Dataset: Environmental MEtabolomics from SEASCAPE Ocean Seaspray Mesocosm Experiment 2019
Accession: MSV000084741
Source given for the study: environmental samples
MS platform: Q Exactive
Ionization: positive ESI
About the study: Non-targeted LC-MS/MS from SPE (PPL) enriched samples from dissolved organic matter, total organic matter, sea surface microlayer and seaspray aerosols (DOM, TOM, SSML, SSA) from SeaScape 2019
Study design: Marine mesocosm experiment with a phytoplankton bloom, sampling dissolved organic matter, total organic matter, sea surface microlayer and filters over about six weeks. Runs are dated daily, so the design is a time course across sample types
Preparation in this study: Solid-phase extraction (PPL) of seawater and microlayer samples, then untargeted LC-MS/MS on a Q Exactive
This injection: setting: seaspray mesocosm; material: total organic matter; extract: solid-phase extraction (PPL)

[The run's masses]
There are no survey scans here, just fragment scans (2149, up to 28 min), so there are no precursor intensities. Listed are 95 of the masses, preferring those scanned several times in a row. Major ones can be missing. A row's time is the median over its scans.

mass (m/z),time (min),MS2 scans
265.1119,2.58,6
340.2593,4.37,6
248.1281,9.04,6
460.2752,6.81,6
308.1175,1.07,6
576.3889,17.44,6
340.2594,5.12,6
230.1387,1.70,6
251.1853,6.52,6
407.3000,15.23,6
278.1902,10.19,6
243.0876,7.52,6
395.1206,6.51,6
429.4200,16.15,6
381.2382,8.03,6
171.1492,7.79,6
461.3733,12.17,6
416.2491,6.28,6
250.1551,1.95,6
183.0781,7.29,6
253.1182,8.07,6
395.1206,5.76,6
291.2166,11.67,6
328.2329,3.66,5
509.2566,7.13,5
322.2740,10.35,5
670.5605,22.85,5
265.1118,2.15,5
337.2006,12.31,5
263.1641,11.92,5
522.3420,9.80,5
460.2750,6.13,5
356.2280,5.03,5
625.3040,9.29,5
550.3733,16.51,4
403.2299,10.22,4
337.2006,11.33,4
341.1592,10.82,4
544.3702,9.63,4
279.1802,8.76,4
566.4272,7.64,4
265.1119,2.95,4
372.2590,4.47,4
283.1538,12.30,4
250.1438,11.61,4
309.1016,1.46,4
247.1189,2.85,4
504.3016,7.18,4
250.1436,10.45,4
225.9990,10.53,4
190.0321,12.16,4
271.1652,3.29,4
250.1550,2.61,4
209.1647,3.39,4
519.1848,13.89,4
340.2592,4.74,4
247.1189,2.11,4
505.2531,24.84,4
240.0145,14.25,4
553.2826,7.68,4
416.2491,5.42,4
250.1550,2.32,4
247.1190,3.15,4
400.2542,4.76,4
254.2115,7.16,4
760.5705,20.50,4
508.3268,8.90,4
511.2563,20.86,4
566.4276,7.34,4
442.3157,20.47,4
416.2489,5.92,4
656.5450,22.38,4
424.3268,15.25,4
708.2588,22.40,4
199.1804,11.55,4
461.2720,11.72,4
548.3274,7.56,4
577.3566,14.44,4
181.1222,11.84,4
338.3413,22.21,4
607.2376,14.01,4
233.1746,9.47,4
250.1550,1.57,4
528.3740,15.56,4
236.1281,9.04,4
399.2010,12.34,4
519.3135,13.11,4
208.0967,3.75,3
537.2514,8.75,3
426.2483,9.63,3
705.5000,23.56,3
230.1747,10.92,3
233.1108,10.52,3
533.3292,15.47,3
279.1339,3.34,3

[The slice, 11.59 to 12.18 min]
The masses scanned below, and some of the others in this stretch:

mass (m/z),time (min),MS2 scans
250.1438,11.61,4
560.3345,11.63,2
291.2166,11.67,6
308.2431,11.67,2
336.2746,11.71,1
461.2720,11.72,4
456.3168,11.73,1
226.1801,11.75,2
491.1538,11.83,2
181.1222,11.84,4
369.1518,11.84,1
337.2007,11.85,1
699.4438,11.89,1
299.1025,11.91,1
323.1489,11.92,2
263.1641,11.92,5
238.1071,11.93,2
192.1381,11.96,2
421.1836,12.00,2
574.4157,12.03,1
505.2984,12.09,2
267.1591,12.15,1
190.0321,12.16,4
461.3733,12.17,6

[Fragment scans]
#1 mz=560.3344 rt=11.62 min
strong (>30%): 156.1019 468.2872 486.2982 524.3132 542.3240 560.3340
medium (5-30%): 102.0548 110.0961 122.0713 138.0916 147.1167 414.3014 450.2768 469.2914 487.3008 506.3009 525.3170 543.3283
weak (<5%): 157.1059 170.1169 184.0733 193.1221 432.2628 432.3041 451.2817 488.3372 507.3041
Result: Losses from the precursor: H2O to 542.3240, 2 H2O to 524.3132. Low-mass fragments fit 156.1019 C8H14NO2+, 147.1167 C11H15+, 138.0916 C8H12NO+, 122.0713 C6H8N3+, 102.0548 C4H8NO2+. No formula scored well. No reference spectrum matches.

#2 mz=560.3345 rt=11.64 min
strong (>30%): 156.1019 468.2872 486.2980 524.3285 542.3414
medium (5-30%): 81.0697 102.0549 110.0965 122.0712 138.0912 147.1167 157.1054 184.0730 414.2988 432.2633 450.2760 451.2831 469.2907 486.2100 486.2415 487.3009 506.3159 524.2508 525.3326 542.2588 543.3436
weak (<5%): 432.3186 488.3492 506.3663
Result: Low-mass fragments fit 156.1019 C8H14NO2+, 147.1167 C11H15+, 138.0912 C8H12NO+, 122.0712 C6H8N3+, 102.0549 C4H8NO2+. No formula scored well. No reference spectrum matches.

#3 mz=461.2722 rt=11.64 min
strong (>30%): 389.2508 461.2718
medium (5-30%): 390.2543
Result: Likely formula C21H42O9 ([M+Na]+, ion C21H42NaO9+). (p = 0.78).
Structure candidates for C21H42O9 [M+Na]+, most likely first: CC(O)COC(C)COC(C)COC(C)COC(C)COC(C)COCCC(=O)O 0.24; CC(O)COC(C)COC(C)COC(C)COC(C)COC(C)COC(C)C(=O)O (in silico) 0.11; other 0.65

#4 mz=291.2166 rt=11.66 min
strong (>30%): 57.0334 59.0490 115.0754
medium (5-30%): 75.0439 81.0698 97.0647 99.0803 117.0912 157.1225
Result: Peaks explained: 157.1225 C9H17O2+, 115.0754 C6H11O2+, 99.0803 C6H11O+, 81.0698 C6H9+, 59.0490 C3H7O+, 57.0334 C3H5O+. Tentatively C=CCOCC(C)OCC(C)OCC(C)OCC(C)O or a related isomer (C15H30O5, [M+H]+). (p = 0.51).
Structure candidates for C15H30O5 [M+H]+, most likely first: C=CCOCC(C)OCC(C)OCC(C)OCC(C)O 0.40; 2-[2-[2-(2-prop-2-enoxypropoxy)propoxy]propoxy]propan-1-ol, C=CCOC(C)COC(C)COC(C)COC(C)CO 0.18; other 0.42

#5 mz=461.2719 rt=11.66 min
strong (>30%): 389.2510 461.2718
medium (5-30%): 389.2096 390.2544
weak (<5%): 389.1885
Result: Likely formula C21H42O9 ([M+Na]+, ion C21H42NaO9+). (p = 0.78).
Structure candidates for C21H42O9 [M+Na]+, most likely first: CC(O)COC(C)COC(C)COC(C)COC(C)COC(C)COCCC(=O)O 0.24; CC(O)COC(C)COC(C)COC(C)COC(C)COC(C)COC(C)C(=O)O (in silico) 0.11; other 0.65

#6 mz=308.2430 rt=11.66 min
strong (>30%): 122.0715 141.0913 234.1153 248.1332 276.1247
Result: Ion formula probably C15H34NO5+. Another ion of the same compound would help confirm this.

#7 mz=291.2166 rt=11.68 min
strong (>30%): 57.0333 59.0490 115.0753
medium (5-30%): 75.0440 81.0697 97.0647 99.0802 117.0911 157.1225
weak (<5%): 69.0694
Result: Fragments: 157.1225 C9H17O2+, 115.0753 C6H11O2+, 59.0490 C3H7O+, 57.0333 C3H5O+. Tentatively C=CCOCC(C)OCC(C)OCC(C)OCC(C)O or a related isomer (C15H30O5, [M+H]+). (p = 0.51).
Structure candidates for C15H30O5 [M+H]+, most likely first: C=CCOCC(C)OCC(C)OCC(C)OCC(C)O 0.40; 2-[2-[2-(2-prop-2-enoxypropoxy)propoxy]propoxy]propan-1-ol, C=CCOC(C)COC(C)COC(C)COC(C)CO 0.18; other 0.42

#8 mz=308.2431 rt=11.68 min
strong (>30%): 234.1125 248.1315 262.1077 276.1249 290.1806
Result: Ion formula probably C15H34NO5+. Another ion of the same compound would help confirm this.

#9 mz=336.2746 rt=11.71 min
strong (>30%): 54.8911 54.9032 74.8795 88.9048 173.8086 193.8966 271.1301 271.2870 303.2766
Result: Ion formula C17H38NO5+; adduct and structure open. This scan alone may not settle the call.

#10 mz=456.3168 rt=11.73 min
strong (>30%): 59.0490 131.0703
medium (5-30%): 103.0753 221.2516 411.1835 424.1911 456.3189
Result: Elutes with scan 3, and together they fit one molecule, C21H42O9, as [M+Na]+ there and [M+NH4]+ here. So this ion is probably C21H46NO9+.
Structure candidates for C21H42O9 [M+NH4]+, most likely first: CC(O)COC(C)COC(C)COC(C)COC(C)COC(C)COC(C)C(=O)O (in silico) 0.11; CC(O)COC(C)COC(C)COC(C)COC(C)COC(C)COCCC(=O)O 0.04; other 0.85

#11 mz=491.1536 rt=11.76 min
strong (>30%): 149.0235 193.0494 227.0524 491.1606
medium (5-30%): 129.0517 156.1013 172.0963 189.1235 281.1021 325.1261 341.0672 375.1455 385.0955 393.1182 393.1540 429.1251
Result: Likely formula C22H28O11 ([M+Na]+, ion C22H28NaO11+). This scan alone may not settle the call. (p = 0.85)

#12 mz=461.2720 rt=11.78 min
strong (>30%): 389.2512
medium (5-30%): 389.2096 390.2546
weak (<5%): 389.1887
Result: Likely formula C21H42O9 ([M+Na]+, ion C21H42NaO9+). (p = 0.78).
Structure candidates for C21H42O9 [M+Na]+, most likely first: CC(O)COC(C)COC(C)COC(C)COC(C)COC(C)COCCC(=O)O 0.24; CC(O)COC(C)COC(C)COC(C)COC(C)COC(C)COC(C)C(=O)O (in silico) 0.11; other 0.65

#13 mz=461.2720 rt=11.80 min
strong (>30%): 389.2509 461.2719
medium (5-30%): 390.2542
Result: Likely formula C21H42O9 ([M+Na]+, ion C21H42NaO9+). (p = 0.78).
Structure candidates for C21H42O9 [M+Na]+, most likely first: CC(O)COC(C)COC(C)COC(C)COC(C)COC(C)COCCC(=O)O 0.24; CC(O)COC(C)COC(C)COC(C)COC(C)COC(C)COC(C)C(=O)O (in silico) 0.11; other 0.65

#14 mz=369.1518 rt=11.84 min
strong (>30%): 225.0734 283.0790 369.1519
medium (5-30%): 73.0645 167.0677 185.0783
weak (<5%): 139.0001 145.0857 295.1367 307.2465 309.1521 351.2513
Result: Likely formula C16H26O8 ([M+Na]+, ion C16H26NaO8+). (p = 1.00)

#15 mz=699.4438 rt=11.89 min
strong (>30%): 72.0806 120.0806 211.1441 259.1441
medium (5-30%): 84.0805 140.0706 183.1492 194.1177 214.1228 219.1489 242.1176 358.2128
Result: Low-mass fragments fit 140.0706 C7H10NO2+, 120.0806 C8H10N+, 84.0805 C5H10N+, 72.0806 C4H10N+. Candidate ion formulas, none certain: C36H63N2O11+, score 0.12. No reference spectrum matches.

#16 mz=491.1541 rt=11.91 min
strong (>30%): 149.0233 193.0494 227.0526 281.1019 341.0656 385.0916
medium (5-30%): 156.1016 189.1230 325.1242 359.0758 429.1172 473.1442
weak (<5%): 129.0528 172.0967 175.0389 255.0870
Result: Ion formula probably C24H27O11+. Another ion of the same compound would help confirm this. (p = 0.66)

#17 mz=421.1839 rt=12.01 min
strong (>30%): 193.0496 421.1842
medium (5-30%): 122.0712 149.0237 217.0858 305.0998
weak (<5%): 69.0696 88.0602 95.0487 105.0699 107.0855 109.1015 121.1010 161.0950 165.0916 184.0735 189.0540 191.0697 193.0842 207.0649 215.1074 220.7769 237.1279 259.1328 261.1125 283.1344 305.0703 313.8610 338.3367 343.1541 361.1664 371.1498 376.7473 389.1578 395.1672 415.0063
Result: Ion formula probably C20H30NaO8+. This scan alone may not settle the call. (p = 0.80)

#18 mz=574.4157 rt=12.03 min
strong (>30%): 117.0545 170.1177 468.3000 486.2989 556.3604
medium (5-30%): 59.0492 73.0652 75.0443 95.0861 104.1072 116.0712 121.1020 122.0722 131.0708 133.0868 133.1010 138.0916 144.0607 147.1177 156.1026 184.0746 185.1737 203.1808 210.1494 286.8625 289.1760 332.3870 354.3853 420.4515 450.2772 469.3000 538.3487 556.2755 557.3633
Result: Ion formula C27H60NO11+; adduct and structure open. This scan alone may not settle the call.

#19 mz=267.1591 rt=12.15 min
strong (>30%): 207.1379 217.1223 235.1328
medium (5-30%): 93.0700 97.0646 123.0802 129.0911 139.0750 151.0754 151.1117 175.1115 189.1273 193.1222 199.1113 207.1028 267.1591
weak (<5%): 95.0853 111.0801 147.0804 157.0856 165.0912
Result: Fragment formulas: 235.1328 C14H19O3+, 217.1223 C14H17O2+, 207.1379 C13H19O2+, 193.1222 C12H17O2+. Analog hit: Methyl jasmonate | CCC=CCC1C(=O)CCC1CC(=O)OC | [M+H]+ | delta +42.0106 | +C2H2O. Ion C15H23O4+, neutral C15H22O4. Treat the relationship as a lead only.

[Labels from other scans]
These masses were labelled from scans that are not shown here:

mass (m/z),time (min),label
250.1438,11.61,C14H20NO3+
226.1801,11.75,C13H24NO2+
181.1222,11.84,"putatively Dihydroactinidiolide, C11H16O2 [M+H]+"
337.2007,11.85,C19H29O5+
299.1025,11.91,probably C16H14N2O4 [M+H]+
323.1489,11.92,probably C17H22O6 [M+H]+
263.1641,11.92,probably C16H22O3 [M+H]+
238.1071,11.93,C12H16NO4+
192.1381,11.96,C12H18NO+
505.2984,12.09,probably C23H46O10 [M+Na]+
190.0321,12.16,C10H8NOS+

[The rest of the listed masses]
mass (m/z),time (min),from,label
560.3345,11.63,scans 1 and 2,unknown
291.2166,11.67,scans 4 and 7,"tentatively C=CCOCC(C)OCC(C)OCC(C)OCC(C)O or an isomer, C15H30O5 [M+H]+, usually a lab contaminant"
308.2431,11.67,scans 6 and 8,tentatively C15H34NO5+
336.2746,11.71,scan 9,probably C17H38NO5+
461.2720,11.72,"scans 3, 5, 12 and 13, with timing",probably [M+Na]+ of the molecule that gives 456.3168 (C21H42O9)
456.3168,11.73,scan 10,probably C21H42O9 [M+NH4]+
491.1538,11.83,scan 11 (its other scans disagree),probably C22H28O11 [M+Na]+
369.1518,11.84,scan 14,probably C16H26O8 [M+Na]+
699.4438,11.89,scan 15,unknown
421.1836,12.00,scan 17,tentatively C20H30NaO8+
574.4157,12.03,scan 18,probably C27H60NO11+
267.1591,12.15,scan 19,probably C15H22O4 [M+H]+
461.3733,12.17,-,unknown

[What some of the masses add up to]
- At 11.73 min, 2 masses probably come from one molecule, C21H42O9: 456.3168 [M+NH4]+ and 461.2720 [M+Na]+.